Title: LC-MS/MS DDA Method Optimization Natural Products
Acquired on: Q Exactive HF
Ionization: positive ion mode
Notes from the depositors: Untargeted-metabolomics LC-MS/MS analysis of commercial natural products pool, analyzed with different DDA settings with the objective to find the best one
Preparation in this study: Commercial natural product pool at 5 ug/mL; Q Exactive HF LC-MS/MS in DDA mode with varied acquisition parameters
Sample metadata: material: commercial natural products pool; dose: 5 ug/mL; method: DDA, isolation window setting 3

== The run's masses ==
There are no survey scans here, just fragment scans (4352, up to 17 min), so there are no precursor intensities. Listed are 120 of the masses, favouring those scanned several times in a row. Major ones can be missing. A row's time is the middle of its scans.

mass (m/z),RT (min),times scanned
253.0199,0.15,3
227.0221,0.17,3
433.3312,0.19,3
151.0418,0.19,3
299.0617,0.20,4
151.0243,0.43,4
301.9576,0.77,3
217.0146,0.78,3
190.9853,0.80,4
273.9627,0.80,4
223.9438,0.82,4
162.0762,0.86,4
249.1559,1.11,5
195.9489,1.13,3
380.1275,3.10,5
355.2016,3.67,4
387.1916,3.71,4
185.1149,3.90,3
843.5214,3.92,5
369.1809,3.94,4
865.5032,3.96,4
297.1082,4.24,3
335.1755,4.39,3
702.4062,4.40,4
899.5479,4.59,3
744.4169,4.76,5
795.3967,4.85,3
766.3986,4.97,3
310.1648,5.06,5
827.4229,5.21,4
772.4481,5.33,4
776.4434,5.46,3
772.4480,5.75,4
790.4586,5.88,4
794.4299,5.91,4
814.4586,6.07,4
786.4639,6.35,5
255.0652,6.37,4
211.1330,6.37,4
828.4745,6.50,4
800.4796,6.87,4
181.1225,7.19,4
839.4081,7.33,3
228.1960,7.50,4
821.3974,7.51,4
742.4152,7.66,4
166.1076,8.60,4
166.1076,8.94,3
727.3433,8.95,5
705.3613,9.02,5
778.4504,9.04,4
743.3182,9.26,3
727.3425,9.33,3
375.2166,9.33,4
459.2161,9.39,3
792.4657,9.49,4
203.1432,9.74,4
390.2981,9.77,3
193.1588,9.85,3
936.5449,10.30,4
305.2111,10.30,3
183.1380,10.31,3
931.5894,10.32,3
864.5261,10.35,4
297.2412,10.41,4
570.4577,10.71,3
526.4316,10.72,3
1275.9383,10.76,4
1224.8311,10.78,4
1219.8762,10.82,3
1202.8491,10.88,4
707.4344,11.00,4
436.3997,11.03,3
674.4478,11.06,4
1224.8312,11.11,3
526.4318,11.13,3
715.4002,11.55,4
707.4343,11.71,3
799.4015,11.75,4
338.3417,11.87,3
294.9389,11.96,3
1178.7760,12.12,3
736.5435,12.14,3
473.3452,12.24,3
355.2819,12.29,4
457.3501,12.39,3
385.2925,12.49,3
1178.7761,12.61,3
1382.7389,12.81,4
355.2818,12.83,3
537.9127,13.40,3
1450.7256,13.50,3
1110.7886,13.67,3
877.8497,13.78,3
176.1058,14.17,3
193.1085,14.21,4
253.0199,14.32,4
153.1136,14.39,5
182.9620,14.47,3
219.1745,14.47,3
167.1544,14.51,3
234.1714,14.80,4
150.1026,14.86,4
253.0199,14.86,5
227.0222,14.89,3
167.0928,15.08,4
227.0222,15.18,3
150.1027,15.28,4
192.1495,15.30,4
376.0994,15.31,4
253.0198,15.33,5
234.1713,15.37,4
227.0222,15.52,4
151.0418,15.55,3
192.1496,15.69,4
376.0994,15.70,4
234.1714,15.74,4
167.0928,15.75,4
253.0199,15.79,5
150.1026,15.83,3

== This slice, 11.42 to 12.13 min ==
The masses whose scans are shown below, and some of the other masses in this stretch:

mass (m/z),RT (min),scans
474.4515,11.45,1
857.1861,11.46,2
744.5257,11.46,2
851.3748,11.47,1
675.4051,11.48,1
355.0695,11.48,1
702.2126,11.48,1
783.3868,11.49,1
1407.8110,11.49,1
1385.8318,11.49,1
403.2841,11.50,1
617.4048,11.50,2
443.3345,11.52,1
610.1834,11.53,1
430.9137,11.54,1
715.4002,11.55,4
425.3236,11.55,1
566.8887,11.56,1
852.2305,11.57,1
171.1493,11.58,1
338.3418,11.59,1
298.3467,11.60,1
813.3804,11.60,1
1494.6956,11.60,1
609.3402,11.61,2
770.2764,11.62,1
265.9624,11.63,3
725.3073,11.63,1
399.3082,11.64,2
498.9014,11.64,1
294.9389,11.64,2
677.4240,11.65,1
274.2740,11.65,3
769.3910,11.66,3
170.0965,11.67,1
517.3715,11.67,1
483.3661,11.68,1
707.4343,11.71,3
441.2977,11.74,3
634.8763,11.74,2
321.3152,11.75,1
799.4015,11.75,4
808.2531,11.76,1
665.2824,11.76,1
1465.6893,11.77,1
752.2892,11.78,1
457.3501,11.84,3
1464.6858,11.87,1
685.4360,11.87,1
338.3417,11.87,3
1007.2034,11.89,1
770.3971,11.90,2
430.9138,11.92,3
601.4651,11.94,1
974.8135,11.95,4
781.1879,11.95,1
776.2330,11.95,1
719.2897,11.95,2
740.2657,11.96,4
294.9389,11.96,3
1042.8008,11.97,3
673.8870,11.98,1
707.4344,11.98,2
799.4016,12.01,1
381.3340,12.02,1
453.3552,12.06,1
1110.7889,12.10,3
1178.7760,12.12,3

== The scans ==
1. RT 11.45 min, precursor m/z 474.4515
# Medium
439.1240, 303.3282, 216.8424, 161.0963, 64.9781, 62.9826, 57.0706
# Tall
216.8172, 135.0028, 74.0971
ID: Ion formula probably C28H60NO4+.

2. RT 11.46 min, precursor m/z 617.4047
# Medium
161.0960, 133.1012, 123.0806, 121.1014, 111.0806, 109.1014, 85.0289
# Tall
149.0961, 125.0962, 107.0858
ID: Ion formula probably C36H57O8+. Estimated probability 0.58.
Fragment ions:
- 85.0289 C4H5O2+
- 107.0858 C8H11+
- 109.1014 C8H13+
- 111.0806 C7H11O+
- 121.1014 C9H13+
- 123.0806 C8H11O+
- 125.0962 C8H13O+
- 133.1012 C10H13+
- 149.0961 C10H13O+
- 161.0960 C11H13O+

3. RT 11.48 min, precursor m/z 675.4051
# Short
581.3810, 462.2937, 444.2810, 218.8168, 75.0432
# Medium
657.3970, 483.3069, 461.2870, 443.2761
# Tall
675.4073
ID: C36H60NaO10+; most likely C36H60O10 as [M+Na]+. No structure assigned. Estimated probability 0.87.
Chance of each structure for C36H60O10 [M+Na]+:
- CCC1(C2OC(C3OC(C)(O)C(C)CC3C)CC2C)C=CC(C2(C)CCC3(CC(O)C(C)C(C(C)C(OC)C(C)C(=O)O)O3)O2)O1 (in silico) 0.15
- CCC12CCC(O1)C1(C)CCC3(CC(O)C(C)C(O3)C(C)C(OC)C(C)C(=O)OCC3(O)OC(C(C)CC3C)C3CC(C)C2O3)O1 0.08
- other 0.77
Fragment ions:
- 75.0432 C3H7O2+
- 461.2870 C25H42NaO6+
- 581.3810 C34H54NaO6+ (loss of C2H6O4)
- 657.3970 C36H58NaO9+ (loss of H2O)
- 675.4073 C36H60NaO10+ precursor

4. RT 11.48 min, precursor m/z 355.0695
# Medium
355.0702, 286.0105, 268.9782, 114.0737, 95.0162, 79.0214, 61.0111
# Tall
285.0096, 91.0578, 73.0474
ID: Likely siloxane background ion. Estimated probability 0.95.

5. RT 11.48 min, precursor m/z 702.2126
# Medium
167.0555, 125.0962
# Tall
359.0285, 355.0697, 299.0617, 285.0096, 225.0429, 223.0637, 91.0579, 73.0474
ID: Likely siloxane background ion. Estimated probability 0.95.

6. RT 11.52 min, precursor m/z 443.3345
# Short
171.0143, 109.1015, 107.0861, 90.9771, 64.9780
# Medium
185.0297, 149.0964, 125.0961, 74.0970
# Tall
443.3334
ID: Fragments with one fitting formula: 149.0964 C10H13O+, 125.0961 C8H13O+, 109.1015 C8H13+, 107.0861 C8H11+, 74.0970 C4H12N+.

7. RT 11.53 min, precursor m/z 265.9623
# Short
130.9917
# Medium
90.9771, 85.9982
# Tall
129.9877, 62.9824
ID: Likely inorganic or metal-containing ion. Estimated probability 0.80.

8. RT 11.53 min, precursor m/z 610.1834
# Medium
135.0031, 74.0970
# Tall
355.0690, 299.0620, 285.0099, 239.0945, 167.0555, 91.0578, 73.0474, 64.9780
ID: Likely siloxane background ion. Estimated probability 0.95.

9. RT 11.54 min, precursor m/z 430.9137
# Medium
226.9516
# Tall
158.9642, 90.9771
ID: Likely salt cluster ion. Estimated probability 0.84.

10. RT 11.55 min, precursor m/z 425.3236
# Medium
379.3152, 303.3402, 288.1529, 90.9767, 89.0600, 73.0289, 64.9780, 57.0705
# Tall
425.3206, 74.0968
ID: Fragments with one fitting formula: 89.0600 C4H9O2+, 74.0968 C4H12N+, 73.0289 C3H5O2+.

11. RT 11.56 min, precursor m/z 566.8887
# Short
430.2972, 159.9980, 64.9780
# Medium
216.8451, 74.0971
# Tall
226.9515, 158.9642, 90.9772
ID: Likely salt cluster ion. Estimated probability 0.80.

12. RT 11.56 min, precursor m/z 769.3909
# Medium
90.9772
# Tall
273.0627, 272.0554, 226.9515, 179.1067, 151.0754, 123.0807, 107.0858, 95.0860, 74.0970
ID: C41H57N2O12+; most likely C41H56N2O12 as [M+H]+. No structure assigned. Estimated probability 0.85.
Chance of each structure for C41H56N2O12 [M+H]+:
- CCN(CC)C(=O)COc1cc2c(O)c3c(O)c(C)c4c(c13)C(=O)C(C)(OC=CC(OC)C(C)C(O)C(C)C(O)C(C)C(O)C(C)C=CC=C(C)C(=O)N2)O4 0.29
- CCCNCc1c2c(O)c3c(O)c(C)c4c(c3c1O)C(=O)C(C)(OC=CC(OC)C(C)C(OC(C)=O)C(C)C(O)C(C)C(O)C(C)C=CC=C(C)C(=O)N2)O4 0.07
- other 0.64
Fragment ions:
- 74.0970 C4H12N+
- 95.0860 C7H11+
- 107.0858 C8H11+
- 123.0807 C8H11O+
- 151.0754 C9H11O2+
- 179.1067 C11H15O2+
- 272.0554 C14H10NO5+
- 273.0627 C14H11NO5+•

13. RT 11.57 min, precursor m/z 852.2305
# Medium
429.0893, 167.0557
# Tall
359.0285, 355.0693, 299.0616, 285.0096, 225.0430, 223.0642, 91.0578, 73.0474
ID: Likely siloxane background ion. Estimated probability 0.95.

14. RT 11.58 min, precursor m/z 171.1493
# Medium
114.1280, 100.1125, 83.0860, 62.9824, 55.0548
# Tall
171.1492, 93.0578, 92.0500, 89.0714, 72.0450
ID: C9H19N2O+; most likely C9H18N2O as [M+H]+. No structure assigned. Estimated probability 0.77.
Fragment ions:
- 55.0548 C4H7+
- 72.0450 C3H6NO+ (loss of C6H13N)
- 83.0860 C6H11+ (loss of C3H8N2O)
- 89.0714 C3H9N2O+ (loss of C6H10)
- 92.0500 C6H6N+
- 93.0578 C6H7N+•
- 100.1125 C6H14N+ (loss of C3H5NO)
- 114.1280 C7H16N+ (loss of C2H3NO)
- 171.1492 C9H19N2O+ precursor

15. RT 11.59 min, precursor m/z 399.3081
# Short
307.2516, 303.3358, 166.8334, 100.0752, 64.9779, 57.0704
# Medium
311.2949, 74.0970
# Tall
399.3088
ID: Fragments with one fitting formula: 74.0970 C4H12N+, 57.0704 C4H9+.

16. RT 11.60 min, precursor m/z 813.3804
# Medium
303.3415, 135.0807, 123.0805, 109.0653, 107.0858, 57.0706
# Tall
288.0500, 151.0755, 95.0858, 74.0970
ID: C42H57N2O14+; most likely C42H56N2O14 as [M+H]+. No structure assigned. Estimated probability 0.91.
Chance of each structure for C42H56N2O14 [M+H]+:
- COC1C=COC2(C)Oc3c(C)c(O)c4c(O)c(c(NC(=O)OCC(C)C)c(O)c4c3C2=O)NC(=O)C(C)=CC=CC(C)C(O)C(C)C(O)C(C)C(OC(C)=O)C1C 0.06
- CCCCOC(=O)Nc1c2c(O)c3c(O)c(C)c4c(c3c1O)C(=O)C(C)(OC=CC(OC)C(C)C(OC(C)=O)C(C)C(O)C(C)C(O)C(C)C=CC=C(C)C(=O)N2)O4 0.04
- CCN(CC)C(=O)Oc1c2c(O)c3c(O)c(C)c4c(c3c1O)C(=O)C(C)(OC=CC(OC)C(C)C(OC(C)=O)C(C)C(O)C(C)C(O)C(C)C=CC=C(C)C(=O)N2)O4 (in silico) 0.03
- CCOCCON=Cc1c2c(O)c3c(O)c(C)c4c(c3c1O)C(=O)C(C)(OC=CC(OC)C(C)C(OC(C)=O)C(C)C(O)C(C)C(O)C(C)C=CC=C(C)C(=O)N2)O4 0.03
- other 0.84
Fragment ions:
- 57.0706 C4H9+
- 74.0970 C4H12N+
- 95.0858 C7H11+
- 107.0858 C8H11+
- 109.0653 C7H9O+
- 123.0805 C8H11O+
- 135.0807 C9H11O+
- 151.0755 C9H11O2+
- 288.0500 C14H10NO6+

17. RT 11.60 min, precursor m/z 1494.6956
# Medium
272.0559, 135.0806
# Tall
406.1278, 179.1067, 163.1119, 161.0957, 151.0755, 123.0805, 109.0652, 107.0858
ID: Fragments with one fitting formula: 163.1119 C11H15O+, 135.0806 C9H11O+, 123.0805 C8H11O+, 109.0652 C7H9O+, 107.0858 C8H11+.

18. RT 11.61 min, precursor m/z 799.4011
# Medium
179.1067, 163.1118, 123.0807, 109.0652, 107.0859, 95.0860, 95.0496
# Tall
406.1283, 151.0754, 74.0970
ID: Ion formula probably C42H59N2O13+. Estimated probability 0.61.
Fragment ions:
- 74.0970 C4H12N+
- 95.0496 C6H7O+
- 95.0860 C7H11+
- 107.0859 C8H11+
- 109.0652 C7H9O+
- 123.0807 C8H11O+
- 151.0754 C9H11O2+
- 163.1118 C11H15O+
- 179.1067 C11H15O2+
- 406.1283 C23H20NO6+

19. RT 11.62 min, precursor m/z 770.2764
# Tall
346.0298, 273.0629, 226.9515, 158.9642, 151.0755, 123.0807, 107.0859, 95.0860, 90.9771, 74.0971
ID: Fragments with one fitting formula: 123.0807 C8H11O+, 107.0859 C8H11+, 95.0860 C7H11+.

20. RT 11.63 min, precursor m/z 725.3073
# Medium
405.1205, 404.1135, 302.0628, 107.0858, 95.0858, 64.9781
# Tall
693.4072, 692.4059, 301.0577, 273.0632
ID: Fragments with one fitting formula: 107.0858 C8H11+, 95.0858 C7H11+.

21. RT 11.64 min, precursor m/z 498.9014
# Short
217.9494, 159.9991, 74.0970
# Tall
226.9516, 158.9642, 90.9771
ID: Likely salt cluster ion. Estimated probability 0.96.

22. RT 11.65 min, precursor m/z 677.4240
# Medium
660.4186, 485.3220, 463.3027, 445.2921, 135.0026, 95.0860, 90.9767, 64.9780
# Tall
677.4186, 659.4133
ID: Precursor loses H2O to 659.4133. Fragments with one fitting formula: 95.0860 C7H11+. Tentative formulas, best first: C33H61N2O12+ 0.20.

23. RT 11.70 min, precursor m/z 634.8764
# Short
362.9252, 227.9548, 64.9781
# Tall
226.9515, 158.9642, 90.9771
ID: Likely salt cluster ion. Estimated probability 0.80.

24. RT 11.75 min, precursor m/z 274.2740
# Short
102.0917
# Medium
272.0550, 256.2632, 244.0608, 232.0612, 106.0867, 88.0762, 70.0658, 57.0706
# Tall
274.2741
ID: Tentatively Lauryldiethanolamine, CCCCCCCCCCCCN(CCO)CCO or a related isomer (C16H35NO2, [M+H]+). Estimated probability 0.60.
Chance of each structure:
- Lauryldiethanolamine, CCCCCCCCCCCCN(CCO)CCO as [M+H]+ 0.39
- Palmitic acid, CCCCCCCCCCCCCCCC(=O)O as [M+NH4]+ 0.25
- other 0.36
Fragment ions:
- 57.0706 C4H9+
- 70.0658 C4H8N+
- 88.0762 C4H10NO+
- 102.0917 C5H12NO+
- 106.0867 C4H12NO2+
- 256.2632 C16H34NO+ (loss of H2O)
- 274.2741 C16H36NO2+ precursor

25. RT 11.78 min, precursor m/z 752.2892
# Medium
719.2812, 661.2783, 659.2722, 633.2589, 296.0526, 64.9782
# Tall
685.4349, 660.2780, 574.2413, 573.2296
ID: C37H47NNaO14+; most likely C37H47NO14 as [M+Na]+. No structure assigned. Estimated probability 0.82.
Fragment ions:
- 296.0526 C14H11NNaO5+
- 574.2413 C31H37NNaO8+
- 633.2589 C35H39NO10+•
- 659.2722 C34H43O13+ (loss of C3H4NNaO)
- 660.2780 C35H43NNaO10+ (loss of C2H4O4)

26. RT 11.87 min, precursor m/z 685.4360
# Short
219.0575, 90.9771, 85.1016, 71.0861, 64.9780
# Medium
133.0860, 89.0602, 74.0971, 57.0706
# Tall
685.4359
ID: Composition C42H63NaO4P+; not identified further. This ion alone may not settle the call.

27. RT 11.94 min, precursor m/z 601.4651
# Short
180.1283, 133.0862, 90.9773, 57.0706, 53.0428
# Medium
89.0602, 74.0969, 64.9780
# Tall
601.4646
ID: Composition C32H66NaO8+; not identified further. This ion alone may not settle the call.

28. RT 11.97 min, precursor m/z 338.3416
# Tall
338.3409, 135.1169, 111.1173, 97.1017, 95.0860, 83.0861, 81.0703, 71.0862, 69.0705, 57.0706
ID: C22H44NO+; most likely C22H43NO as [M+H]+. No structure assigned. Estimated probability 0.93. Likely class: Fatty Acyls.
Fragment ions:
- 57.0706 C4H9+
- 69.0705 C5H9+
- 71.0862 C5H11+
- 81.0703 C6H9+
- 83.0861 C6H11+
- 95.0860 C7H11+
- 97.1017 C7H13+
- 111.1173 C8H15+
- 135.1169 C10H15+
- 338.3409 C22H44NO+ precursor

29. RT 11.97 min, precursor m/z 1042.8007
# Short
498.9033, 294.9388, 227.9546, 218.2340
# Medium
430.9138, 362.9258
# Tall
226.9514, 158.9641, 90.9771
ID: Likely salt cluster ion. Estimated probability 0.90.

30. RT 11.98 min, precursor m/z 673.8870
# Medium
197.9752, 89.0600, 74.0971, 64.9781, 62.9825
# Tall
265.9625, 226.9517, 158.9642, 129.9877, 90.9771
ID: Likely inorganic or metal-containing ion. Estimated probability 0.80.

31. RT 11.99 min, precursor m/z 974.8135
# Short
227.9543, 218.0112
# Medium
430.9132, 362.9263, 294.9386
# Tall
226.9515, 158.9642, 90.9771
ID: Likely salt cluster ion. Estimated probability 0.88.

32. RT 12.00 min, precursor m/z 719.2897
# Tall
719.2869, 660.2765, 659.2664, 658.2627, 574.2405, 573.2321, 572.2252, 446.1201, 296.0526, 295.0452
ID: Precursor loses C6H10O4 to 573.2321.

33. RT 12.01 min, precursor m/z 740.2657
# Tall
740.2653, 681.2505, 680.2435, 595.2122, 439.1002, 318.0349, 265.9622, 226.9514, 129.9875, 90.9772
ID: No confident match or formula.

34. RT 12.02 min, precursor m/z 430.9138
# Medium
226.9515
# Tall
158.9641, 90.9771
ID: Likely salt cluster ion. Estimated probability 0.84.

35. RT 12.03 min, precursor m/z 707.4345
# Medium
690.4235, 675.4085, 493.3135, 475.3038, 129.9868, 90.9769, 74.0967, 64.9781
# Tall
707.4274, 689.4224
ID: Precursor loses CH4O to 675.4085. Fragments with one fitting formula: 74.0967 C4H12N+.

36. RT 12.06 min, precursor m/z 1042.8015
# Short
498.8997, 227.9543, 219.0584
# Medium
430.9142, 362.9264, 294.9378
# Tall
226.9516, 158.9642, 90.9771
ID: Likely salt cluster ion. Estimated probability 0.90.

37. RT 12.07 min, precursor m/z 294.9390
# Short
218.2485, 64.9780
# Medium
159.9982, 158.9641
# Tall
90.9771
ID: Likely salt cluster ion. Estimated probability 0.80.

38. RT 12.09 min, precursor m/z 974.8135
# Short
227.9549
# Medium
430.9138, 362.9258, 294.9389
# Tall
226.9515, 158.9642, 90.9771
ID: Likely salt cluster ion. Estimated probability 0.88.

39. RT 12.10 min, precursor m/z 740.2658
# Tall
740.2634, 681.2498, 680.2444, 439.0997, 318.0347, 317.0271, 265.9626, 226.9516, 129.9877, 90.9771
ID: Precursor loses C2H4O2 to 680.2444.

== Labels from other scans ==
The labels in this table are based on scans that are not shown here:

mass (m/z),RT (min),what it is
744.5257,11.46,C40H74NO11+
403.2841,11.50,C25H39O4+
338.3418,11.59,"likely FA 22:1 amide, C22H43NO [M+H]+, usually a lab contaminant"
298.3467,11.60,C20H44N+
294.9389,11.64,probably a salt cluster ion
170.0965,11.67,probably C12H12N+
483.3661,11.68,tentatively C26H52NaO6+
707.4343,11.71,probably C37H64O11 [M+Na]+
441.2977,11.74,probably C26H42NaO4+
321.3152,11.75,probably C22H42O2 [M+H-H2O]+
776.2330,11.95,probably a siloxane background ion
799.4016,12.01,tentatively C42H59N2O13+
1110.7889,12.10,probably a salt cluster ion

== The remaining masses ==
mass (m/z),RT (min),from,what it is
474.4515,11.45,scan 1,tentatively C28H60NO4+
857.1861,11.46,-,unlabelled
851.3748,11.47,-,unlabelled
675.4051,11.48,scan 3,probably C36H60O10 [M+Na]+
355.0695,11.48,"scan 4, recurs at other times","probably a siloxane background ion (perhaps background, or a peak's tail)"
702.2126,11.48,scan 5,probably a siloxane background ion
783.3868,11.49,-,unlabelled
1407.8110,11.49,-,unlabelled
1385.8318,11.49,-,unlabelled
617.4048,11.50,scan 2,tentatively C36H57O8+
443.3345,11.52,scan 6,unlabelled
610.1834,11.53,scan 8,probably a siloxane background ion
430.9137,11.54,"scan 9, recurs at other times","probably a salt cluster ion (perhaps background, or a peak's tail)"
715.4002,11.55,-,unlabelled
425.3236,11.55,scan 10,unlabelled
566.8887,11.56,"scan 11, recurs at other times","probably a salt cluster ion (perhaps background, or a peak's tail)"
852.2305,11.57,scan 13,probably a siloxane background ion
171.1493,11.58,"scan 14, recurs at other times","probably C9H18N2O [M+H]+ (perhaps background, or a peak's tail)"
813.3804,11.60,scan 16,probably C42H56N2O14 [M+H]+
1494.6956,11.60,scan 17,unlabelled
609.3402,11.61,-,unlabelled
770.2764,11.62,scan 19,unlabelled
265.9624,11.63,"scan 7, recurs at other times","probably an inorganic or metal-containing ion (perhaps background, or a peak's tail)"
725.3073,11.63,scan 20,unlabelled
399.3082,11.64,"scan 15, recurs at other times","unlabelled (perhaps background, or a peak's tail)"
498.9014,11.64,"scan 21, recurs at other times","probably a salt cluster ion (perhaps background, or a peak's tail)"
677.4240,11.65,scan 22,unlabelled
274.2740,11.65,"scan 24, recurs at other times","tentatively Lauryldiethanolamine or an isomer, C16H35NO2 [M+H]+, usually a lab contaminant (perhaps background, or a peak's tail)"
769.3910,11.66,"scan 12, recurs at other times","probably C41H56N2O12 [M+H]+ (perhaps background, or a peak's tail)"
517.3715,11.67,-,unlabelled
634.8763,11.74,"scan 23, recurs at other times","probably a salt cluster ion (perhaps background, or a peak's tail)"
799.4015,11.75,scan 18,tentatively C42H59N2O13+
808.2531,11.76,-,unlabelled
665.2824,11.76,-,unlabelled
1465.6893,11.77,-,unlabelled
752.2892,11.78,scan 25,probably C37H47NO14 [M+Na]+
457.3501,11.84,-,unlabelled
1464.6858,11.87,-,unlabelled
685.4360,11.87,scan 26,probably C42H63NaO4P+
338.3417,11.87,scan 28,probably C22H43NO [M+H]+
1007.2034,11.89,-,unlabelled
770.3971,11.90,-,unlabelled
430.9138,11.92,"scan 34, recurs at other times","probably a salt cluster ion (perhaps background, or a peak's tail)"
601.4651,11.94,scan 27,probably C32H66NaO8+
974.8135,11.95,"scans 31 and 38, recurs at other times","probably a salt cluster ion (perhaps background, or a peak's tail)"
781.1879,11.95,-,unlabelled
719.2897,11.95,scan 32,unlabelled
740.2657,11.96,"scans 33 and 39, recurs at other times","unlabelled (perhaps background, or a peak's tail)"
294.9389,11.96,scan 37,probably a salt cluster ion
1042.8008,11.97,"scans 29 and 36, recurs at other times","probably a salt cluster ion (perhaps background, or a peak's tail)"
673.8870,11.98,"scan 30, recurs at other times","probably an inorganic or metal-containing ion (perhaps background, or a peak's tail)"
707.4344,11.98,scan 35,unlabelled
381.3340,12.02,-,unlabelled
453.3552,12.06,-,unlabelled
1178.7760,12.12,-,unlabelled